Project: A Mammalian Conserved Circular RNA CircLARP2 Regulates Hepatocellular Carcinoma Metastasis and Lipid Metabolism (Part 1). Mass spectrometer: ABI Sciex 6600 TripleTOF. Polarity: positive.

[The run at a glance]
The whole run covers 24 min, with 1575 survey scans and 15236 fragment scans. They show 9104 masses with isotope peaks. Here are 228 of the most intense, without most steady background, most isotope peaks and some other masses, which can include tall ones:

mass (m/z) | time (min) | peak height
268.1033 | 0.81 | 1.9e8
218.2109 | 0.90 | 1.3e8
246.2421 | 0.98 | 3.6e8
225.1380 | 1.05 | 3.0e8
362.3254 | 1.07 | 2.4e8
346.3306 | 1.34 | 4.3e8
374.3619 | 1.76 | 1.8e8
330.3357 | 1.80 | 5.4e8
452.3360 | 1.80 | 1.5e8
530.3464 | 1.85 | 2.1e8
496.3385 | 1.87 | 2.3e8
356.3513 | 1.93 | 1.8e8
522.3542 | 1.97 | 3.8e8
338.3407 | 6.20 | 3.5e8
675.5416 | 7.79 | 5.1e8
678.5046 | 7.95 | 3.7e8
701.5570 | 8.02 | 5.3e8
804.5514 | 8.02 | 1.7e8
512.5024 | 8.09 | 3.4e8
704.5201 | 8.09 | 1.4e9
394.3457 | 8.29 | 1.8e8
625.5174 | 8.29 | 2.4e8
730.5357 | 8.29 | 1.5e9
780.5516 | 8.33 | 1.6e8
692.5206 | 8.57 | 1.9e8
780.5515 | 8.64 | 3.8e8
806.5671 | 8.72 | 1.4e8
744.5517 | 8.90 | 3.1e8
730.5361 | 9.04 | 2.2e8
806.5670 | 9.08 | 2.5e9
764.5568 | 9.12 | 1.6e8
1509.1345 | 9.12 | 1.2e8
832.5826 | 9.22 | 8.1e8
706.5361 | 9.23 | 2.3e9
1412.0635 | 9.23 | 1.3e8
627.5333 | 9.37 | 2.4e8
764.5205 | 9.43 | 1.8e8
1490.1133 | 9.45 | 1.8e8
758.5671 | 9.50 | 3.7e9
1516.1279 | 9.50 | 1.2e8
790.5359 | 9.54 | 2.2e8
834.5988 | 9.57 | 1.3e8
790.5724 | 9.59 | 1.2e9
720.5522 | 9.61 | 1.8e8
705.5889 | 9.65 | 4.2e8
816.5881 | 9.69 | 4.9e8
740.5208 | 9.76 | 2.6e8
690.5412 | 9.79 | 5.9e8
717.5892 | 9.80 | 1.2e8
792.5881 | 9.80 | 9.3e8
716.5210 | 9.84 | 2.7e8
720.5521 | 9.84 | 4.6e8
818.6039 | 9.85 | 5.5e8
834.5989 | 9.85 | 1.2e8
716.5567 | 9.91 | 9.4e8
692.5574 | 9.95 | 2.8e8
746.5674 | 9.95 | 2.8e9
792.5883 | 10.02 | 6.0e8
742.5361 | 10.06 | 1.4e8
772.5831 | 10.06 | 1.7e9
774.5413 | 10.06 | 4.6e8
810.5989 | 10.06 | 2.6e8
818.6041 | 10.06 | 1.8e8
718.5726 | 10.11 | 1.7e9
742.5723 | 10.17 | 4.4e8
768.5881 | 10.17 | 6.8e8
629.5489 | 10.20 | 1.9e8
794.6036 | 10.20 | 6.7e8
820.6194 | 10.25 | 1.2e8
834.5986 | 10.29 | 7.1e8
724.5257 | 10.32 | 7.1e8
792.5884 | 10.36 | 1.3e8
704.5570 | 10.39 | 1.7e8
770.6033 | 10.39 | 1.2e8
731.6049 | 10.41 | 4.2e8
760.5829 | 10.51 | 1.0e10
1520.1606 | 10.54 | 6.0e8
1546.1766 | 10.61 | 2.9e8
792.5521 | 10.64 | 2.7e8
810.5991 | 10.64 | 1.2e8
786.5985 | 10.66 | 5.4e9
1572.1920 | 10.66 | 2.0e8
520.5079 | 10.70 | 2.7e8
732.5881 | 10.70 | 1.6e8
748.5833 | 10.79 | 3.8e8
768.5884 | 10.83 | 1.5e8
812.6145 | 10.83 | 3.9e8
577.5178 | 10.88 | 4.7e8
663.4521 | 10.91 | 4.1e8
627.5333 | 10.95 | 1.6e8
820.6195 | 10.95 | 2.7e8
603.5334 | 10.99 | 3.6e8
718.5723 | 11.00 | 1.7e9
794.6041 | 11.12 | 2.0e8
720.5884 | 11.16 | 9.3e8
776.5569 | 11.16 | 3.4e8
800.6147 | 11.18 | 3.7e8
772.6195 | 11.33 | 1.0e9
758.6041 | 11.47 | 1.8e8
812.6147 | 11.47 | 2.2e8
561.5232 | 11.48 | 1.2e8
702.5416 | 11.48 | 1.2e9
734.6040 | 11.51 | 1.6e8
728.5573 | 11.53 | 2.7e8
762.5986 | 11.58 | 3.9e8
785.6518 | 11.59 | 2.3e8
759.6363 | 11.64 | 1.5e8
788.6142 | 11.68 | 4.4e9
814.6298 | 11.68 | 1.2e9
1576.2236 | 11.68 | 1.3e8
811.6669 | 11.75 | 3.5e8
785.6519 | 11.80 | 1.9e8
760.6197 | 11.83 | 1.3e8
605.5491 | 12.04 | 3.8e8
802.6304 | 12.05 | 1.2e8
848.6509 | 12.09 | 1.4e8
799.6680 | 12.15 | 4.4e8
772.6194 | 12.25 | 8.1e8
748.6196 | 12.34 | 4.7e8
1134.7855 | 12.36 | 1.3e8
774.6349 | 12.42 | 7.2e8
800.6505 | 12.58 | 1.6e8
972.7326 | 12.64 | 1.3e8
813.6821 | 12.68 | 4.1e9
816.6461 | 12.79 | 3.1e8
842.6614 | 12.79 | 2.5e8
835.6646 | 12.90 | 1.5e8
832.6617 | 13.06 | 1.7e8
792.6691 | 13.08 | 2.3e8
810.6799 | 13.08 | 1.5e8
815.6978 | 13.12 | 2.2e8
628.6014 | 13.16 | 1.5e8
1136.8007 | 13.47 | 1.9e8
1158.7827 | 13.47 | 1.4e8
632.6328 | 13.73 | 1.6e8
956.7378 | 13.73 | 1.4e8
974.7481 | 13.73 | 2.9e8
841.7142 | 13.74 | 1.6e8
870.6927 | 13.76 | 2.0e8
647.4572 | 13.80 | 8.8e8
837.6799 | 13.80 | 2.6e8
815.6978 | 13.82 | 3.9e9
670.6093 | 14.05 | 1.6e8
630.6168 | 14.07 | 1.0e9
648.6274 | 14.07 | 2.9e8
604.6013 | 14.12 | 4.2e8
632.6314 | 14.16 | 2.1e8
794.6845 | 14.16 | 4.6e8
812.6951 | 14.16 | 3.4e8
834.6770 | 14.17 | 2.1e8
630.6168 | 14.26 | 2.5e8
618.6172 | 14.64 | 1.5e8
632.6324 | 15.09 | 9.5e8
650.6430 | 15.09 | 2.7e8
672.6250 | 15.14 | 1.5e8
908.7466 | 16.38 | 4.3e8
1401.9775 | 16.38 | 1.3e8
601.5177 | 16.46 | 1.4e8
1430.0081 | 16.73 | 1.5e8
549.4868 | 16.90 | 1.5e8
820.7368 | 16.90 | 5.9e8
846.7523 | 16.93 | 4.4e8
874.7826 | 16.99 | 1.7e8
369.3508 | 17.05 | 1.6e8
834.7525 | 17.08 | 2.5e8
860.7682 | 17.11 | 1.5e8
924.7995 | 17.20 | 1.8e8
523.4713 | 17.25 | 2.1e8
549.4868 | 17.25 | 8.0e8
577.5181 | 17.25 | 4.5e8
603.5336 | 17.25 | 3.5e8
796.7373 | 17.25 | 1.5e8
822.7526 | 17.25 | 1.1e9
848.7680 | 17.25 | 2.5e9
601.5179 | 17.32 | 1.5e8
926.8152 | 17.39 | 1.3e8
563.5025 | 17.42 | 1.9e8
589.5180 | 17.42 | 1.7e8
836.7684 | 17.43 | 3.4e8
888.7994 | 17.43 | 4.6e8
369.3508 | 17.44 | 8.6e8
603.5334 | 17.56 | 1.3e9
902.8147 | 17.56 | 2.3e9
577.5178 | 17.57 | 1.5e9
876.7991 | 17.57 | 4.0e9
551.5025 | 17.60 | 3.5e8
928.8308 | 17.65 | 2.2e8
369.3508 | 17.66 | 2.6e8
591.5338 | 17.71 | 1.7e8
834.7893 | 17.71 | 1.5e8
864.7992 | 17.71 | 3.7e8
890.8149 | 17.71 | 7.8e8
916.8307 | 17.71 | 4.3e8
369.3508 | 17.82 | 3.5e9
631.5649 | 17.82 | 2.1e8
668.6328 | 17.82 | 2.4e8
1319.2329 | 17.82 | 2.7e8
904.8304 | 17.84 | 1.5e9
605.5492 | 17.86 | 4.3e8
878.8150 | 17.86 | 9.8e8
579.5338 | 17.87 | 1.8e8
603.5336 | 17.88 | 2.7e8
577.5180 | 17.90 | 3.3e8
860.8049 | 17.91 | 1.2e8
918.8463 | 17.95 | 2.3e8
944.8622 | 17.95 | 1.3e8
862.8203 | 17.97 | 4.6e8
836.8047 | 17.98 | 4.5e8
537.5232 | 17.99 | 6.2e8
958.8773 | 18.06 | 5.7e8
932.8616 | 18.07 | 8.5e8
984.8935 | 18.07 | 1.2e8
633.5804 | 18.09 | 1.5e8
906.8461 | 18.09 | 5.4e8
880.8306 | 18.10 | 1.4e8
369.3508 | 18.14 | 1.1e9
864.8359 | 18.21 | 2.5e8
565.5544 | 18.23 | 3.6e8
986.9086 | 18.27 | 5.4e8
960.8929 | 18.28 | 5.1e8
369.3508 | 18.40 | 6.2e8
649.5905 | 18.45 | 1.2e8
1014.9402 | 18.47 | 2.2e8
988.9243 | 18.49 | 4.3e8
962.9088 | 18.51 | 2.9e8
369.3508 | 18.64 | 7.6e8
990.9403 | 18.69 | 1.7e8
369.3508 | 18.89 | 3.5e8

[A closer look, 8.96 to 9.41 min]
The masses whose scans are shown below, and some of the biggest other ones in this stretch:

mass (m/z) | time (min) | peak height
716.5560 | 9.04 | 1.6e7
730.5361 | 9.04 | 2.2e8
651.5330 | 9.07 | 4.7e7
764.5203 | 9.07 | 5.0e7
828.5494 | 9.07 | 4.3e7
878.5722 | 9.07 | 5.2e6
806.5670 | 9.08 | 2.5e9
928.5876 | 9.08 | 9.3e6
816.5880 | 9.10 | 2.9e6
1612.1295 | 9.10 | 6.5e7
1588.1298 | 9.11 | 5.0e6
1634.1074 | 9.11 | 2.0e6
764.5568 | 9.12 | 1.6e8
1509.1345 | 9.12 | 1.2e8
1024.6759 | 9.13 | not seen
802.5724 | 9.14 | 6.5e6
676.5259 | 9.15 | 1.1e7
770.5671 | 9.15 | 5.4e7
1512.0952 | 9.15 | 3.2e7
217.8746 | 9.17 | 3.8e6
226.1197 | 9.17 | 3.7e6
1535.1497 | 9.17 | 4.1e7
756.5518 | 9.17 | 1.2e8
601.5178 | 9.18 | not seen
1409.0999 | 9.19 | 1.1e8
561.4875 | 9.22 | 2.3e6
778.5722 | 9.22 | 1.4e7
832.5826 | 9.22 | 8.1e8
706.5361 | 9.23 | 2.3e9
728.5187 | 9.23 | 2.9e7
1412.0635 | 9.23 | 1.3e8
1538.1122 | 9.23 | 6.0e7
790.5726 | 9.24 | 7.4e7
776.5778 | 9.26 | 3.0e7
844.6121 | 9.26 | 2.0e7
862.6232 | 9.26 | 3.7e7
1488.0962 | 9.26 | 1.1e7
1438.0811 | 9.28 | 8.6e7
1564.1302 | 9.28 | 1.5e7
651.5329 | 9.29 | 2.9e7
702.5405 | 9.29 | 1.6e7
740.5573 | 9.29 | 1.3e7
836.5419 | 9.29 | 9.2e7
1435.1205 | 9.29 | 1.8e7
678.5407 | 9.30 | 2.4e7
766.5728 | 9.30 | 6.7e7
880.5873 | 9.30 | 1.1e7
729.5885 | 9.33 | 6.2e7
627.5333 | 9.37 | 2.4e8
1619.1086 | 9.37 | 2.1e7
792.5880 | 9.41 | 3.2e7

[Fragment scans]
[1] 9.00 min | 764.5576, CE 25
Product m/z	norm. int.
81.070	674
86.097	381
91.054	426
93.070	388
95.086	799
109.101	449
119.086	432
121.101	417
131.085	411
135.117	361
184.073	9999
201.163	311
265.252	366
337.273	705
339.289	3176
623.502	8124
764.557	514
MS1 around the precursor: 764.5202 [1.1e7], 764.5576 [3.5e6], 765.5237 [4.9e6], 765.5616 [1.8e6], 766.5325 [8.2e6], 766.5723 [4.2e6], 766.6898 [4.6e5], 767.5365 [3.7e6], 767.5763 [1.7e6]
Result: C44H79NO7P+; most likely C44H78NO7P as [M+H]+. No structure assigned. Likely class: Glycerophospholipids. A better scan would help confirm this. The spectrum may be mixed.
Peak formulas, by exact mass:
  81.070 C6H9+
  91.054 C7H7+
  95.086 C7H11+
  109.101 C8H13+
  119.086 C9H11+
  121.101 C9H13+
  131.085 C10H11+
  184.073 C5H15NO4P+
  337.273 C21H37O3+
  339.289 C21H39O3+
  764.557 C44H79NO7P+ (precursor)

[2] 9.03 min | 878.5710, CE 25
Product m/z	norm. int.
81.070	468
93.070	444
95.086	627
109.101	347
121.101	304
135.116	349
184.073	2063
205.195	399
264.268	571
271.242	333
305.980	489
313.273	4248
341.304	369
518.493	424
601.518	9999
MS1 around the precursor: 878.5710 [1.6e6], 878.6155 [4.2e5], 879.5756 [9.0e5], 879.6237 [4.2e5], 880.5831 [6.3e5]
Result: PI 36:3, C45H81O13P, [M+NH4]+; phosphatidylinositol by its class-specific fragments. Sum composition; the individual chains are not resolved.
Peak formulas, by exact mass:
  81.070 C6H9+
  93.070 C7H9+
  95.086 C7H11+
  264.268 C18H34N+
  313.273 C19H37O3+
  518.493 C34H64NO2+
  601.518 C39H69O4+

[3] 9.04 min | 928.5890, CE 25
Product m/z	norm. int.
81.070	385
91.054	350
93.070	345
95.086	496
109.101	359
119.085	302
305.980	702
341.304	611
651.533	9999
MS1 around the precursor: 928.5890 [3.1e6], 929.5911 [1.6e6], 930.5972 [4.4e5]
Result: PI 40:6, C49H83O13P, [M+NH4]+; phosphatidylinositol by its class-specific fragments.
Peak formulas, by exact mass:
  95.086 C7H11+
  341.304 C21H41O3+
  651.533 C36H76O7P+

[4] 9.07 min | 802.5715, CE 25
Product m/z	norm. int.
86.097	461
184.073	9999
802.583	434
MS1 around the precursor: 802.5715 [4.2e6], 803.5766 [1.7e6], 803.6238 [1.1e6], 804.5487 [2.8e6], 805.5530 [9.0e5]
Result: Best ion formula, uncertain: C47H81NO7P+. Likely class: Glycerophospholipids.
Peak formulas, by exact mass:
  86.097 C5H12N+
  184.073 C5H15NO4P+
  802.583 C47H81NO7P+ (precursor)

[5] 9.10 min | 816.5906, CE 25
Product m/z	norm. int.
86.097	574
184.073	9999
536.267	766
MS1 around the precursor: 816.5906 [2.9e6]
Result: Level 3: PC O-40:8 | C48H82NO7P | [M+H]+.
Peak formulas, by exact mass:
  86.097 C5H12N+
  184.073 C5H15NO4P+

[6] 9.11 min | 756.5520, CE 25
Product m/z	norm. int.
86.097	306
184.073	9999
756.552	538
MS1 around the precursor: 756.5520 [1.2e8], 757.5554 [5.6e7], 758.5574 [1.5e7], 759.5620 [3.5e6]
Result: C42H79NO8P+; most likely C42H78NO8P as [M+H]+. No structure assigned. Likely class: Glycerophospholipids.
Peak formulas, by exact mass:
  184.073 C5H15NO4P+
  756.552 C42H79NO8P+ (precursor)

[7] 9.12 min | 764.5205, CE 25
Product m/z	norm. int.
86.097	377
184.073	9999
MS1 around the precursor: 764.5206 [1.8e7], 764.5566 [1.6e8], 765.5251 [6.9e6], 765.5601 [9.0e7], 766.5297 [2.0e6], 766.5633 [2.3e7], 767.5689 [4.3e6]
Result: Best ion formula, uncertain: C43H75NO8P+.
Peak formulas, by exact mass:
  184.073 C5H15NO4P+

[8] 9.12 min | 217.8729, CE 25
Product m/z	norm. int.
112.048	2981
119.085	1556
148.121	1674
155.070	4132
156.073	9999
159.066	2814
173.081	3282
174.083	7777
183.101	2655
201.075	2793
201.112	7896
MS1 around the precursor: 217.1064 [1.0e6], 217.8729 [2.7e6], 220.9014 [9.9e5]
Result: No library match. No formula scored well.

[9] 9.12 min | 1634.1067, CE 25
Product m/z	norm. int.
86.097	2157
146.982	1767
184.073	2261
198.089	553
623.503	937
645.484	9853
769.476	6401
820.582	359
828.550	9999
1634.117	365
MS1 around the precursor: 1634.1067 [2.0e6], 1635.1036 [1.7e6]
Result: Best ion formula, uncertain: C92H160N2NaO16P2+. This ion alone may not settle the call. Some main peaks are unassigned, so the spectrum may be mixed.

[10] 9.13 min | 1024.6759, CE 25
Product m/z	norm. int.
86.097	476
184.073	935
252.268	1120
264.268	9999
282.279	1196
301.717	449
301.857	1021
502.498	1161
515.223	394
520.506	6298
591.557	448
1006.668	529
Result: C52H98NO18+; most likely C52H97NO18 as [M+H]+. No structure assigned. Likely class: Sphingolipids.
Chance of each structure for C52H97NO18 [M+H]+:
  CCCCCCCCCCCCCC=CC(O)C(COC1OC(CO)C(OC2OC(CO)C(OC3OC(CO)C(O)C(O)C3O)C(O)C2O)C(O)C1O)NC(=O)CCCCCCCCCCCCCCC, p=29%
  iGb3Cer d18:1/16:0, CCCCCCCCCCCCCC=CC(O)C(COC1OC(CO)C(OC2OC(CO)C(O)C(OC3OC(CO)C(O)C(O)C3O)C2O)C(O)C1O)NC(=O)CCCCCCCCCCCCCCC, p=9%
  CCCCCCCCCCCCCC=CC(O)C(COC1OC(COC2OC(COC3OC(CO)C(O)C(O)C3O)C(O)C(O)C2O)C(O)C(O)C1O)NC(=O)CCCCCCCCCCCCCCC, p=5%
  not listed, p=57%
Peak formulas, by exact mass:
  86.097 C5H12N+
  264.268 C18H34N+
  282.279 C18H36NO+
  502.498 C34H64NO+
  1006.668 C52H96NO17+ (H2O lost)

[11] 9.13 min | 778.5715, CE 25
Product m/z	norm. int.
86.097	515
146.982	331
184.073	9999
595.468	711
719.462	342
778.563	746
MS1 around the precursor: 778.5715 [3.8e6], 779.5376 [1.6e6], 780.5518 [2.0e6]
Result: Best ion formula, uncertain: C45H81NO7P+.
Peak formulas, by exact mass:
  86.097 C5H12N+
  184.073 C5H15NO4P+
  595.468 C32H68O7P+ (C13H13N lost)

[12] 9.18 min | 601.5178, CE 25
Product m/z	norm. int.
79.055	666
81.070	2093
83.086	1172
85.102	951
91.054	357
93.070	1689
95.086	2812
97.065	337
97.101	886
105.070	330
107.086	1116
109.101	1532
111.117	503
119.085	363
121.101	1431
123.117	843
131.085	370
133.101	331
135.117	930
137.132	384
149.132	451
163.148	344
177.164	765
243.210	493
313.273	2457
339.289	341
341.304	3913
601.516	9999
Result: Best ion formula, uncertain: C39H69O4+.
Peak formulas, by exact mass:
  79.055 C6H7+
  81.070 C6H9+
  83.086 C6H11+
  85.102 C6H13+
  91.054 C7H7+
  93.070 C7H9+
  95.086 C7H11+
  97.065 C6H9O+
  97.101 C7H13+
  105.070 C8H9+
  107.086 C8H11+
  109.101 C8H13+
  111.117 C8H15+
  119.085 C9H11+
  121.101 C9H13+
  123.117 C9H15+
  131.085 C10H11+
  133.101 C10H13+
  135.117 C10H15+
  137.132 C10H17+
  149.132 C11H17+
  163.148 C12H19+
  177.164 C13H21+
  313.273 C19H37O3+
  339.289 C21H39O3+
  341.304 C21H41O3+
  601.516 C39H69O4+ (precursor)

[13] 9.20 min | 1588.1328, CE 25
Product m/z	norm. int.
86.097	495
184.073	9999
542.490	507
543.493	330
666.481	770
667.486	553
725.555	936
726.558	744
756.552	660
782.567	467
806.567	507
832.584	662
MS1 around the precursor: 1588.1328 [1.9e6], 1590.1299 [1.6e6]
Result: Best ion formula, uncertain: C90H161N2O16P2+.
Peak formulas, by exact mass:
  86.097 C5H12N+
  184.073 C5H15NO4P+

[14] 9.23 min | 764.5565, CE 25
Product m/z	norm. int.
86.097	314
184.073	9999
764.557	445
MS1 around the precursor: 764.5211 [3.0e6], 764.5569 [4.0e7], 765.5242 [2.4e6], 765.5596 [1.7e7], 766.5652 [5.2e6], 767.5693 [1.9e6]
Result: C44H79NO7P+; most likely C44H78NO7P as [M+H]+. No structure assigned. Likely class: Glycerophospholipids.
Peak formulas, by exact mass:
  184.073 C5H15NO4P+
  764.557 C44H79NO7P+ (precursor)

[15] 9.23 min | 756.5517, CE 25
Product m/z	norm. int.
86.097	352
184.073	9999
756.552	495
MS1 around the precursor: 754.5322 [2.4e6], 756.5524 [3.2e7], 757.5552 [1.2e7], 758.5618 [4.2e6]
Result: C42H79NO8P+; most likely C42H78NO8P as [M+H]+. No structure assigned. Likely class: Glycerophospholipids.
Peak formulas, by exact mass:
  184.073 C5H15NO4P+
  756.552 C42H79NO8P+ (precursor)

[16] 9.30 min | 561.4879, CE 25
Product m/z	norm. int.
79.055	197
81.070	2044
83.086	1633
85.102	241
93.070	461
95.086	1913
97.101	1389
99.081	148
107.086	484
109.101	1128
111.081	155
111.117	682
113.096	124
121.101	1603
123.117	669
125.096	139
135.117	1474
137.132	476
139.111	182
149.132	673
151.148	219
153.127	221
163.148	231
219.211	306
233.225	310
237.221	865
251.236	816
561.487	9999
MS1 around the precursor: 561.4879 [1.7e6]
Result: Best ion formula, uncertain: C36H65O4+.
Peak formulas, by exact mass:
  79.055 C6H7+
  81.070 C6H9+
  83.086 C6H11+
  85.102 C6H13+
  93.070 C7H9+
  95.086 C7H11+
  97.101 C7H13+
  99.081 C6H11O+
  107.086 C8H11+
  109.101 C8H13+
  111.081 C7H11O+
  111.117 C8H15+
  113.096 C7H13O+
  121.101 C9H13+
  123.117 C9H15+
  125.096 C8H13O+
  135.117 C10H15+
  137.132 C10H17+
  139.111 C9H15O+
  149.132 C11H17+
  151.148 C11H19+
  153.127 C10H17O+
  163.148 C12H19+
  219.211 C16H27+
  237.221 C16H29O+
  251.236 C17H31O+
  561.487 C36H65O4+ (precursor)

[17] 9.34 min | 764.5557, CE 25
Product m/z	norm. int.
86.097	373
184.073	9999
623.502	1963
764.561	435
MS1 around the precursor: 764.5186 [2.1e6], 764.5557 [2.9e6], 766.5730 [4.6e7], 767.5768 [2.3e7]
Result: C44H79NO7P+; most likely C44H78NO7P as [M+H]+. No structure assigned. Likely class: Glycerophospholipids. A better scan would help confirm this.
Peak formulas, by exact mass:
  184.073 C5H15NO4P+
  764.561 C44H79NO7P+ (precursor)

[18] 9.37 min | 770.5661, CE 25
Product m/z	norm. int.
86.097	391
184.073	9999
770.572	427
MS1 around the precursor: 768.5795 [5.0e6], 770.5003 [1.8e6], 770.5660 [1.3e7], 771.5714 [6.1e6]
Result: Best ion formula, uncertain: C43H81NO8P+.
Peak formulas, by exact mass:
  184.073 C5H15NO4P+
  770.572 C43H81NO8P+ (precursor)

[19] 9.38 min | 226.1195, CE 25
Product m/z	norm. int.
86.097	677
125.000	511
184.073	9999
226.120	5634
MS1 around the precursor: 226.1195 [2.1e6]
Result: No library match. Candidate ion formulas, none certain: C8H21NO4P+ 0.19. Losses from the precursor: C3H6 to 184.073. Small ions: 86.097 C5H12N+.

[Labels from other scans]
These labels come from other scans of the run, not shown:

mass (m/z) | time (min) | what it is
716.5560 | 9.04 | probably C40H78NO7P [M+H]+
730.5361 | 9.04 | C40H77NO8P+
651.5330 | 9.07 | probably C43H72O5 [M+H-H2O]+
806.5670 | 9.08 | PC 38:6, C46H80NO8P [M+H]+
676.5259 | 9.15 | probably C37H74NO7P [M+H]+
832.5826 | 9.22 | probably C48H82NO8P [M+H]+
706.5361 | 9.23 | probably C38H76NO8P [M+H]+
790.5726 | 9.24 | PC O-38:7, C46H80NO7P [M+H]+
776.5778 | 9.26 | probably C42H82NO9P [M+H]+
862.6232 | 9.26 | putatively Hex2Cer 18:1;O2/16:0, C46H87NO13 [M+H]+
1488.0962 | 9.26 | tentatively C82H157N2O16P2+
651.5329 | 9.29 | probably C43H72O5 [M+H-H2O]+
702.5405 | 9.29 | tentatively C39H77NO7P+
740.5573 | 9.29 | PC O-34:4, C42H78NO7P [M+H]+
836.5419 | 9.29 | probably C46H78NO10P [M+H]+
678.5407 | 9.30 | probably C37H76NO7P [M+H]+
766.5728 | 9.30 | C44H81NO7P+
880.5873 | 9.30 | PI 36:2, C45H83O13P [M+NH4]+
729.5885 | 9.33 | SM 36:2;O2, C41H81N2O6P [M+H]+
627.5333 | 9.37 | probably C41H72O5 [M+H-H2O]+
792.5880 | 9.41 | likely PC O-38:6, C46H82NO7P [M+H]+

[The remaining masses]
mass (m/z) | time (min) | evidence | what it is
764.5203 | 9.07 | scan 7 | tentatively C43H75NO8P+
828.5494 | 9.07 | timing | probably [M+Na]+ of the molecule that gives 806.5670 (PC 38:6)
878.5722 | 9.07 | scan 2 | PI 36:3, C45H81O13P [M+NH4]+
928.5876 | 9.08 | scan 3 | PI 40:6, C49H83O13P [M+NH4]+
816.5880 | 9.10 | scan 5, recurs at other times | PC O-40:8, C48H82NO7P [M+H]+ (perhaps background, or a peak's tail)
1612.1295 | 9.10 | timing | probably [2M+H]+ of the molecule that gives 806.5670 (PC 38:6)
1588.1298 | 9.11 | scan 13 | tentatively C90H161N2O16P2+
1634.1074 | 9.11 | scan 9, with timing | probably [2M+Na]+ of the molecule that gives 806.5670 (PC 38:6)
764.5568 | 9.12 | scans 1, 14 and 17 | probably C44H78NO7P [M+H]+ (the spectrum may be mixed)
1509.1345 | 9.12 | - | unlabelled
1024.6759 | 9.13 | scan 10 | probably C52H97NO18 [M+H]+ (not in the survey scan, so doubtful)
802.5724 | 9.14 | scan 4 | tentatively C47H81NO7P+
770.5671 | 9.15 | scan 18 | tentatively C43H81NO8P+
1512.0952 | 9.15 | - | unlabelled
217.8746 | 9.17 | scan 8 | unlabelled
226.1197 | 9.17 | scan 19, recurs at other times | unlabelled (perhaps background, or a peak's tail)
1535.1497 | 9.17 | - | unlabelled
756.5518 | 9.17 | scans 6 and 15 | probably C42H78NO8P [M+H]+
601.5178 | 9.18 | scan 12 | tentatively C39H69O4+ (not in the survey scan, so doubtful)
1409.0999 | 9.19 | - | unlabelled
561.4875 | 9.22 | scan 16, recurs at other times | tentatively C36H65O4+ (perhaps background, or a peak's tail)
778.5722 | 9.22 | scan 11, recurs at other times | tentatively C45H81NO7P+ (perhaps background, or a peak's tail)
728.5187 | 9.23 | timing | probably [M+Na]+ of the molecule that gives 706.5361 (C38H76NO8P)
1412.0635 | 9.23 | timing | probably [2M+H]+ of the molecule that gives 706.5361 (C38H76NO8P)
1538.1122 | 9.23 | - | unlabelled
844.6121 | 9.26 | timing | probably [M+H-H2O]+ of the molecule that gives 862.6232 (putatively Hex2Cer 18:1;O2/16:0)
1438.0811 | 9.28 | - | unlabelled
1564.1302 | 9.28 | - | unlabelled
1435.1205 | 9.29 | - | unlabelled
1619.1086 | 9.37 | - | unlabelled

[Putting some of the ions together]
- At 9.08 min, 4 masses probably come from one molecule, PC 38:6 (C46H80NO8P): 806.5670 [M+H]+, 828.5494 [M+Na]+, 1612.1295 [2M+H]+ and 1634.1074 [2M+Na]+.
- At 9.23 min, 3 masses probably come from one molecule, C38H76NO8P: 706.5361 [M+H]+, 728.5187 [M+Na]+ and 1412.0635 [2M+H]+.
- At 9.26 min, 2 masses probably come from one molecule, putatively Hex2Cer 18:1;O2/16:0 (C46H87NO13): 862.6232 [M+H]+ and 844.6121 [M+H-H2O]+.